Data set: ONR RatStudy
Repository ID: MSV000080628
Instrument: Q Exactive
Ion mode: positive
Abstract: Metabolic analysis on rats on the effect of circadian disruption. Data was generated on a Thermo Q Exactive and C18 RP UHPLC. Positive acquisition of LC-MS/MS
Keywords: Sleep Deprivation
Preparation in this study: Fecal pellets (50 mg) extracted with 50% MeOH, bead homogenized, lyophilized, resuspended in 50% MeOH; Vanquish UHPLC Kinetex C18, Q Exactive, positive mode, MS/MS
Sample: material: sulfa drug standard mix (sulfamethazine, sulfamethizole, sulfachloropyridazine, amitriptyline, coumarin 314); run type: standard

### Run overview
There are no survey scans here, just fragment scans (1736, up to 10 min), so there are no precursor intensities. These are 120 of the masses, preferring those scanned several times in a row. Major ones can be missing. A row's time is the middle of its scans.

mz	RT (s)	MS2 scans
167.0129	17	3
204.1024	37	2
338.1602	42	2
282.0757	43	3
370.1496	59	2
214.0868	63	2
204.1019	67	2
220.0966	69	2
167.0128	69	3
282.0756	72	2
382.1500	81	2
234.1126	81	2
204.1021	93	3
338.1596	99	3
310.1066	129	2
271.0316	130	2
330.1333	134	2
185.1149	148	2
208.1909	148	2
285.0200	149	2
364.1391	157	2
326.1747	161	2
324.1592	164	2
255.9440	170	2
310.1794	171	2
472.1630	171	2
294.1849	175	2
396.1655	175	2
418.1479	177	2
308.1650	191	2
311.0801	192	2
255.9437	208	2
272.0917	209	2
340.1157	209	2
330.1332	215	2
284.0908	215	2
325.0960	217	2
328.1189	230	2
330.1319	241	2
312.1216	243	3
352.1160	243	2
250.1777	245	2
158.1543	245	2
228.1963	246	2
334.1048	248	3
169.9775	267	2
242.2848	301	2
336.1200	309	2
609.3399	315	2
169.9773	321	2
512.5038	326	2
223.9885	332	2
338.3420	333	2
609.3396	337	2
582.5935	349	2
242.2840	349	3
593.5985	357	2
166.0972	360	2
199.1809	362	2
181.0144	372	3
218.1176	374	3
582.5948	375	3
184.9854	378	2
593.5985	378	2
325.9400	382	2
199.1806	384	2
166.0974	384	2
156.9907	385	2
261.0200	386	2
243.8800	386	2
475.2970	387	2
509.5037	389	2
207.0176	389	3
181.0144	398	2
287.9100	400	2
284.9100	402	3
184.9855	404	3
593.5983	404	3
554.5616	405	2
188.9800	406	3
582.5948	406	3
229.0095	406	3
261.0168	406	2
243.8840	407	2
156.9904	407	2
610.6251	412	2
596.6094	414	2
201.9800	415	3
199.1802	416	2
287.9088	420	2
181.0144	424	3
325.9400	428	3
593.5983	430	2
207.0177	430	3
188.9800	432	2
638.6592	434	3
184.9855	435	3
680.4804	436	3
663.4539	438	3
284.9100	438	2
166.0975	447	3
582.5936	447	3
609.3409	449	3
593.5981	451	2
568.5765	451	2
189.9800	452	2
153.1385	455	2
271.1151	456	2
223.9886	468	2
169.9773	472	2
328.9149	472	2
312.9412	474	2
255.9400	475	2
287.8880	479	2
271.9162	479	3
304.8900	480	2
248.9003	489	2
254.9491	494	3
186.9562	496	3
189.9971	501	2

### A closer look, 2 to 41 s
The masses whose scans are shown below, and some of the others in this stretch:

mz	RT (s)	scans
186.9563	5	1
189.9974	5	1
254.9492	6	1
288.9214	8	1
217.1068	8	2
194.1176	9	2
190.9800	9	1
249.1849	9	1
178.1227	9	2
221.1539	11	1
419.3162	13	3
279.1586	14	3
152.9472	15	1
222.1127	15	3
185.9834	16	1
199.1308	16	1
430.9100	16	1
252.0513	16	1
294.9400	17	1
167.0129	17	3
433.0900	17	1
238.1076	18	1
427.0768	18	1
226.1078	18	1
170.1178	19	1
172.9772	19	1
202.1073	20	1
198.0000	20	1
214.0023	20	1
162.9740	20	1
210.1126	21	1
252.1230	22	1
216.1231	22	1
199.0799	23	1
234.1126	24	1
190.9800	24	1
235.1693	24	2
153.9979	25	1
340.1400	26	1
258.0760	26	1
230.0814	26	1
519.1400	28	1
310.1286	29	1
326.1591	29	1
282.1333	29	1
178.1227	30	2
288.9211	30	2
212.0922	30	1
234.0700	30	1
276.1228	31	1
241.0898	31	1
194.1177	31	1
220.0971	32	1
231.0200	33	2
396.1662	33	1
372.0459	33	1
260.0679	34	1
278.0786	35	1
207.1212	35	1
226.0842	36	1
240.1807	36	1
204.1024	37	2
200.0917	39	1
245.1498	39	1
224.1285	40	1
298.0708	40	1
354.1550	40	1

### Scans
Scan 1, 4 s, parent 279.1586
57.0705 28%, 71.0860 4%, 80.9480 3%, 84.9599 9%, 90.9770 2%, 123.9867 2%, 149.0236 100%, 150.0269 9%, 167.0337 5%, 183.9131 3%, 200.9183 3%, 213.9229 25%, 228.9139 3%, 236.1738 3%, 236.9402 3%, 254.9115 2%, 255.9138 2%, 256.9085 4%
Composition C16H23O4+; not identified further. A better scan would help confirm this.
Structure candidates for C16H22O4 [M+H]+, most likely first:
0.06 Diisobutyl phthalate, CC(C)COC(=O)c1ccccc1C(=O)OCC(C)C
0.04 Octyl hydrogen phthalate, CCCCCCCCOC(=O)c1ccccc1C(=O)O
0.03 Dibutyl phthalate, CCCCOC(=O)c1ccccc1C(=O)OCCCC
0.87 not listed

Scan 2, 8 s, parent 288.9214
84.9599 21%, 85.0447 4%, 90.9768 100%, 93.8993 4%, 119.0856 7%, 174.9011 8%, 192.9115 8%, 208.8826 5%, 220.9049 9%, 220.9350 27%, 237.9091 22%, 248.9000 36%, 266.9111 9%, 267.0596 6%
Likely inorganic or metal-containing ion.

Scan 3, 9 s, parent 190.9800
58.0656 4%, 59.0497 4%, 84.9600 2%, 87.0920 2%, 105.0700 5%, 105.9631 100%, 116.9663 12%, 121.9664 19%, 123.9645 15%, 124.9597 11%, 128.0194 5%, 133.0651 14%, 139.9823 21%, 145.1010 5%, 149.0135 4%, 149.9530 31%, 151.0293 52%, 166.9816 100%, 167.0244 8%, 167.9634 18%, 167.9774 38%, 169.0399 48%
Likely inorganic or metal-containing ion.

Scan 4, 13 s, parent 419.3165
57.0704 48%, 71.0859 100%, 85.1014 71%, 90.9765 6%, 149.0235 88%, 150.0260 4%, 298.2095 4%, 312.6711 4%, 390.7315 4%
Fragments: 149.0235 C8H5O3+, 85.1014 C6H13+, 71.0859 C5H11+, 57.0704 C4H9+. Likely formula C26H42O4 ([M+H]+, ion C26H43O4+). Class: Benzene and substituted derivatives.

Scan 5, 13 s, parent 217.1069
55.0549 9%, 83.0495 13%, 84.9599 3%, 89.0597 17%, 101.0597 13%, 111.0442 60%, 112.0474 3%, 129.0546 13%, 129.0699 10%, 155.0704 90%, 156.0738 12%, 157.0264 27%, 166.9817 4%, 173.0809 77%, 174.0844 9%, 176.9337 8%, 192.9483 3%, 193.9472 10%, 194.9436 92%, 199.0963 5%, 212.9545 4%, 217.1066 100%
Composition C10H17O5+; not identified further. A better scan would help confirm this.

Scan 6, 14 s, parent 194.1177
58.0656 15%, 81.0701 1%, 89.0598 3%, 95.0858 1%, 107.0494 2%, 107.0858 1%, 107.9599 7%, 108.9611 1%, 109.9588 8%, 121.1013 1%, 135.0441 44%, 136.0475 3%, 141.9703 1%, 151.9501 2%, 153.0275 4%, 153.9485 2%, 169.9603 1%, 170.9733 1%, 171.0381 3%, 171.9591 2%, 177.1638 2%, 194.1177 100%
Mass differences fit C3H9N to 135.0441. Fragment formulas: 135.0441 C8H7O2+, 58.0656 C3H8N+. Likely formula C11H15NO2 ([M+H]+, ion C11H16NO2+). Class: Benzene and substituted derivatives.

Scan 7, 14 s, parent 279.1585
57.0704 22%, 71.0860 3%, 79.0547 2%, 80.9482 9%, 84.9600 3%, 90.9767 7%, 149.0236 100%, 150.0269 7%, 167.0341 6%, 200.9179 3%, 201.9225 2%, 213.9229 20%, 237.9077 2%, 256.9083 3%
Fragments: 167.0341 C8H7O4+, 149.0236 C8H5O3+, 57.0704 C4H9+. Likely formula C16H22O4 ([M+H]+, ion C16H23O4+).

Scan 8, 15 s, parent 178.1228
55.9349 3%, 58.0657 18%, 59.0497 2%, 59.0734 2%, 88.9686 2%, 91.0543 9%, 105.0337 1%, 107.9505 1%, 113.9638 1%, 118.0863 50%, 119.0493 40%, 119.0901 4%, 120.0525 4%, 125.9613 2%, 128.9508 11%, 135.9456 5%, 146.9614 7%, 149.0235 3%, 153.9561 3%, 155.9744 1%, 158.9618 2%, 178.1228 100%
Mass differences fit C3H9N to 119.0493. Composition C11H16NO+; not identified further.

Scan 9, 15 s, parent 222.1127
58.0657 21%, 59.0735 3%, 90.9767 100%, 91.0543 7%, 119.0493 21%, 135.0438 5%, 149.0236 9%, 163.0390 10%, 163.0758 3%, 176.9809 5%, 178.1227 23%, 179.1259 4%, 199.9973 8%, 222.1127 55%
Mass differences fit CO2 to 178.1227. Fragment formulas: 178.1227 C11H16NO+, 58.0657 C3H8N+. Tentative composition C12H16NO3+.

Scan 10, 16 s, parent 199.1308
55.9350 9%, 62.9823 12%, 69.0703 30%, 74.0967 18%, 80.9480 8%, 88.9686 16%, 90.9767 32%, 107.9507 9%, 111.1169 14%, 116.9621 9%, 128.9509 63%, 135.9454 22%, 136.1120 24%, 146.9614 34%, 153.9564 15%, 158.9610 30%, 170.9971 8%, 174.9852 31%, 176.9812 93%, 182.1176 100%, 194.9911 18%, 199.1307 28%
By mass alone: 74.0967 C4H12N+. Formula: undetermined. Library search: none.

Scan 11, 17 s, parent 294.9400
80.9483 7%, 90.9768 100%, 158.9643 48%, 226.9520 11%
Likely salt cluster ion.

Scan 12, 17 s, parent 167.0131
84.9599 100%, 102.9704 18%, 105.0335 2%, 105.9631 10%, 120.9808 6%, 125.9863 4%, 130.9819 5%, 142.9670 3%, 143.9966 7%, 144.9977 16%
Likely inorganic or metal-containing ion.

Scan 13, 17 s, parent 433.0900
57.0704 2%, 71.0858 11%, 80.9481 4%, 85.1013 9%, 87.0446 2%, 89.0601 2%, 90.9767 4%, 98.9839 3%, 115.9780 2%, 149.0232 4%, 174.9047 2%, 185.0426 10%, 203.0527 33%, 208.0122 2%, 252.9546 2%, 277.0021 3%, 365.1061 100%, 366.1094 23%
By mass alone: 85.1013 C6H13+, 71.0858 C5H11+. Formula: undetermined. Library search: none.

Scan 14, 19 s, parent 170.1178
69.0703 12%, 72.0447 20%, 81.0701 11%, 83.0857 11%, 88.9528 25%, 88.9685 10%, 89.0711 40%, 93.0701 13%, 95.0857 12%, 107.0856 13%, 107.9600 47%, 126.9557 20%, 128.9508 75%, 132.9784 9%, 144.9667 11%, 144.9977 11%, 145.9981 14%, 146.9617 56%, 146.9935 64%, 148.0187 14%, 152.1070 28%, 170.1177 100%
Mass differences fit H2O to 152.1070, C2H5NO2 to 95.0857. Assigned product ions: 152.1070 C9H14NO+, 107.0856 C8H11+, 72.0447 C3H6NO+. Tentative composition C9H16NO2+. Some main peaks are unassigned, so the spectrum may be mixed.

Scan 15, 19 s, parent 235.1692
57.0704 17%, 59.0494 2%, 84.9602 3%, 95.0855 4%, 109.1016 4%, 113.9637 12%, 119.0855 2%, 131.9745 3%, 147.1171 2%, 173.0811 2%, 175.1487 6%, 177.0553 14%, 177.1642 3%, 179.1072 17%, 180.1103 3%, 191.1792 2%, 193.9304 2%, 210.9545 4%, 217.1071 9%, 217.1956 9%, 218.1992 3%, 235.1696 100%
Mass differences fit CO2 to 191.1792, C4H8 to 179.1072, C2H4O2 to 175.1487. Fragment formulas: 179.1072 C11H15O2+, 175.1487 C13H19+, 57.0704 C4H9+. Likely formula C15H22O2 ([M+H]+, ion C15H23O2+).

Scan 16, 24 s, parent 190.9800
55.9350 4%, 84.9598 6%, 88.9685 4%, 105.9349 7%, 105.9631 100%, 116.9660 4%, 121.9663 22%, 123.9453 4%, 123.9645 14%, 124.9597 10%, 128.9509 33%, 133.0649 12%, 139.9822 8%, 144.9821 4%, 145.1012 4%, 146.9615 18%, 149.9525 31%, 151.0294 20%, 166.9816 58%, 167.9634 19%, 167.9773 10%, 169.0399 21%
Likely inorganic or metal-containing ion.

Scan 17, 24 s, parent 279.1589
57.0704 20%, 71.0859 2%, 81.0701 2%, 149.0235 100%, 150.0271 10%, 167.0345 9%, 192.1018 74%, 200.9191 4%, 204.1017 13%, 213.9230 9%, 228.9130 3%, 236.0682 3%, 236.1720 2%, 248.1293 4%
Peaks explained: 167.0345 C8H7O4+, 149.0235 C8H5O3+, 57.0704 C4H9+. Likely formula C16H22O4 ([M+H]+, ion C16H23O4+). Class: Benzene and substituted derivatives.
Structure candidates for C16H22O4 [M+H]+, most likely first:
0.25 Octyl hydrogen phthalate, CCCCCCCCOC(=O)c1ccccc1C(=O)O
0.09 Diisobutyl phthalate, CC(C)COC(=O)c1ccccc1C(=O)OCC(C)C
0.08 MEHP, CCCCC(CC)COC(=O)c1ccccc1C(=O)O
0.06 Dibutyl phthalate, CCCCOC(=O)c1ccccc1C(=O)OCCCC
0.52 not listed

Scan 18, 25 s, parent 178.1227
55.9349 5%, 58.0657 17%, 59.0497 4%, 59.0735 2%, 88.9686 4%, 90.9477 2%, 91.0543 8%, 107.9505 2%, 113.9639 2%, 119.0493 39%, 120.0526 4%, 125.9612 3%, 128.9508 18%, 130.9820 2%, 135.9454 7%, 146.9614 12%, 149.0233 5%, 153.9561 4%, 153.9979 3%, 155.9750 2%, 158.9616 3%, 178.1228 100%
Mass differences fit C3H9N to 119.0493. Peaks explained: 119.0493 C8H7O+, 58.0657 C3H8N+. [M]+ of C11H16NO; a weak lead is trimethyl(phenacyl)azanium, C[N+](C)(C)CC(=O)c1ccccc1 or something close to it.
Structure candidates for C11H16NO [M]+, most likely first:
0.36 trimethyl(phenacyl)azanium, C[N+](C)(C)CC(=O)c1ccccc1
0.64 not listed

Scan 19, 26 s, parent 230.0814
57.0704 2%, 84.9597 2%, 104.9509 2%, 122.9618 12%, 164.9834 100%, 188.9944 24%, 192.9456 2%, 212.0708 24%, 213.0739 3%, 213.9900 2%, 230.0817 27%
Mass differences fit H2O to 212.0708. Composition C13H12NO3+; not identified further. A better scan would help confirm this. Some main peaks are unassigned, so the spectrum may be mixed.

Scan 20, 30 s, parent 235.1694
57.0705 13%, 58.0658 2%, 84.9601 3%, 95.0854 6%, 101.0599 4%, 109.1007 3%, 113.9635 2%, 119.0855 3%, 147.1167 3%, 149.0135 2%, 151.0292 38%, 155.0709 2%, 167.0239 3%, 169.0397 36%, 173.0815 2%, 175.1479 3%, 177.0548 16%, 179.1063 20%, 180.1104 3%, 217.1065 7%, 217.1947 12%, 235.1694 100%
Mass differences fit C4H8 to 179.1063. Assigned product ions: 179.1063 C11H15O2+, 95.0854 C7H11+, 57.0705 C4H9+. Likely formula C15H22O2 ([M+H]+, ion C15H23O2+).

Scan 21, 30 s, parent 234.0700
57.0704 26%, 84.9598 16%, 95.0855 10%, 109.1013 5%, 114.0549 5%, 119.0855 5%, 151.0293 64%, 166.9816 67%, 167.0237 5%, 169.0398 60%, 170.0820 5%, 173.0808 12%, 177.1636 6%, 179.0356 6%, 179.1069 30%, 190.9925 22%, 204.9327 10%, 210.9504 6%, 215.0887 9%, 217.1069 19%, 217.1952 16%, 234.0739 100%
By mass alone: 119.0855 C9H11+. Formula: undetermined. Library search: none.

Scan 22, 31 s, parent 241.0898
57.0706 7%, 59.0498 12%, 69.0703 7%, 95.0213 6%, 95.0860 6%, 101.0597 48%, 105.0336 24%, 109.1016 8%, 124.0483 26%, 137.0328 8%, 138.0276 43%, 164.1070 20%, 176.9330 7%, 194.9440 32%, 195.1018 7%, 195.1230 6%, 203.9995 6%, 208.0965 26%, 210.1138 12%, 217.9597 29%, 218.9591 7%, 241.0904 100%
By mass alone: 109.1016 C8H13+, 95.0860 C7H11+, 69.0703 C5H9+, 59.0498 C3H7O+, 57.0706 C4H9+. Formula: undetermined. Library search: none.

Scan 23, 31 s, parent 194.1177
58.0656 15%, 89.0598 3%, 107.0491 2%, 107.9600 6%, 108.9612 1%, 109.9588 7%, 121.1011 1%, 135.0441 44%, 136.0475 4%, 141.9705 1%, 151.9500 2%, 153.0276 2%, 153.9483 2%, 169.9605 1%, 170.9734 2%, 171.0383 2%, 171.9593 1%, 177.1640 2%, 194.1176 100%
Mass differences fit C3H9N to 135.0441. Fragment formulas: 135.0441 C8H7O2+, 58.0656 C3H8N+. Likely formula C11H15NO2 ([M+H]+, ion C11H16NO2+).

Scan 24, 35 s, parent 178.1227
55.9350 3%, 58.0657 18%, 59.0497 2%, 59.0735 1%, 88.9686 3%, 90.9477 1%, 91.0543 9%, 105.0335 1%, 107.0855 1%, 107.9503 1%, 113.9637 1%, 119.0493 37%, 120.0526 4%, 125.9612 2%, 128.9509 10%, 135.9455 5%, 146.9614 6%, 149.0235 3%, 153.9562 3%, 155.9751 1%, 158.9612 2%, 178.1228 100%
Mass differences fit C3H9N to 119.0493. Assigned product ions: 119.0493 C8H7O+, 91.0543 C7H7+, 58.0657 C3H8N+. [M]+ of C11H16NO; best candidate, uncertain: trimethyl(phenacyl)azanium, C[N+](C)(C)CC(=O)c1ccccc1.
Structure candidates for C11H16NO [M]+, most likely first:
0.63 trimethyl(phenacyl)azanium, C[N+](C)(C)CC(=O)c1ccccc1
0.37 not listed

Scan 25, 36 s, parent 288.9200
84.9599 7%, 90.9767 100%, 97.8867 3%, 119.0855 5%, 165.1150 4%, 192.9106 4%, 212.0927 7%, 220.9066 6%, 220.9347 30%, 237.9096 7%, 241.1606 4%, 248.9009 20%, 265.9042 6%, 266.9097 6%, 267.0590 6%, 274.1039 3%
Likely inorganic or metal-containing ion.

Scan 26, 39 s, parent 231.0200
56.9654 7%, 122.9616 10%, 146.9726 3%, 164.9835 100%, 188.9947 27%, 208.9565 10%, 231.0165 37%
Likely inorganic or metal-containing ion.

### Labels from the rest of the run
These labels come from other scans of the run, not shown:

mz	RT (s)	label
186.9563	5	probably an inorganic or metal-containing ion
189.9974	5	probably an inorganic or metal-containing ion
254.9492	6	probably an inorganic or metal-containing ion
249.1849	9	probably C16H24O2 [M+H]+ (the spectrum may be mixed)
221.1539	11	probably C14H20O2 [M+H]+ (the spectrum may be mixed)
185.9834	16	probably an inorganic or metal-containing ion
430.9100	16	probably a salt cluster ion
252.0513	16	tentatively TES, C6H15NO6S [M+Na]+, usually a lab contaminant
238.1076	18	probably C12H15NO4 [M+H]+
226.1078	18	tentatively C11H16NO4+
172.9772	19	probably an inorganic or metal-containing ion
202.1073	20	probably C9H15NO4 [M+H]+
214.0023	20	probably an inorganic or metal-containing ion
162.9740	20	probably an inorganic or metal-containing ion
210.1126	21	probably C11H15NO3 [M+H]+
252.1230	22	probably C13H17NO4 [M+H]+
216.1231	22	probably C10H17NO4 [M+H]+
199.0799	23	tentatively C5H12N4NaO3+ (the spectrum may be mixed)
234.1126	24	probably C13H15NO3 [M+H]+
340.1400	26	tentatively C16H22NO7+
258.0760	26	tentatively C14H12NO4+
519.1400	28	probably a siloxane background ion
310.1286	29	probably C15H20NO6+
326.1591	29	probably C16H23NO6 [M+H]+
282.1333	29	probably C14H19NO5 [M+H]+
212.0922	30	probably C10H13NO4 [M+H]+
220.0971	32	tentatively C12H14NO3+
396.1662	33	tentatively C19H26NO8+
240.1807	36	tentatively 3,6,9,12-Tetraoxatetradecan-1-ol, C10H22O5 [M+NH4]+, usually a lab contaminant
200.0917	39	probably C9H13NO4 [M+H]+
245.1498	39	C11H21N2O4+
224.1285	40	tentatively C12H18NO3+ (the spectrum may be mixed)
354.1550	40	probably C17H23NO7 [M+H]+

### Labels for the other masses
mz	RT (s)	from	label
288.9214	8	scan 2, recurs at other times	probably an inorganic or metal-containing ion (perhaps background, or a peak's tail)
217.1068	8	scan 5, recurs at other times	probably C10H17O5+ (perhaps background, or a peak's tail)
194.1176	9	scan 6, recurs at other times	probably C11H15NO2 [M+H]+ (perhaps background, or a peak's tail)
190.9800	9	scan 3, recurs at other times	probably an inorganic or metal-containing ion (perhaps background, or a peak's tail)
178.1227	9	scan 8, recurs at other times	probably C11H16NO+ (perhaps background, or a peak's tail)
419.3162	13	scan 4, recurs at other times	probably C26H42O4 [M+H]+ (perhaps background, or a peak's tail)
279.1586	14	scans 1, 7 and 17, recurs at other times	probably C16H22O4 [M+H]+ (perhaps background, or a peak's tail)
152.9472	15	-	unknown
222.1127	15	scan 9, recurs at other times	tentatively C12H16NO3+ (perhaps background, or a peak's tail)
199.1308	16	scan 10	unknown
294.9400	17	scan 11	probably a salt cluster ion
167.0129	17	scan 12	probably an inorganic or metal-containing ion
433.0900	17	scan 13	unknown
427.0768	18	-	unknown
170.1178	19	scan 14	tentatively C9H16NO2+ (the spectrum may be mixed)
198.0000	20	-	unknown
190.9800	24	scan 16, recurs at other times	probably an inorganic or metal-containing ion (perhaps background, or a peak's tail)
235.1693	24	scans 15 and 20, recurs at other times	probably C15H22O2 [M+H]+ (perhaps background, or a peak's tail)
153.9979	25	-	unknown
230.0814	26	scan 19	probably C13H12NO3+ (the spectrum may be mixed)
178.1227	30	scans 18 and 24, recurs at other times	tentatively trimethyl(phenacyl)azanium or an isomer, C11H16NO [M]+ (perhaps background, or a peak's tail)
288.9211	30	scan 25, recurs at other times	probably an inorganic or metal-containing ion (perhaps background, or a peak's tail)
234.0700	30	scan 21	unknown
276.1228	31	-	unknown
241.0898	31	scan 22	unknown
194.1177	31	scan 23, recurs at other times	probably C11H15NO2 [M+H]+ (perhaps background, or a peak's tail)
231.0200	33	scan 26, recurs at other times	probably an inorganic or metal-containing ion (perhaps background, or a peak's tail)
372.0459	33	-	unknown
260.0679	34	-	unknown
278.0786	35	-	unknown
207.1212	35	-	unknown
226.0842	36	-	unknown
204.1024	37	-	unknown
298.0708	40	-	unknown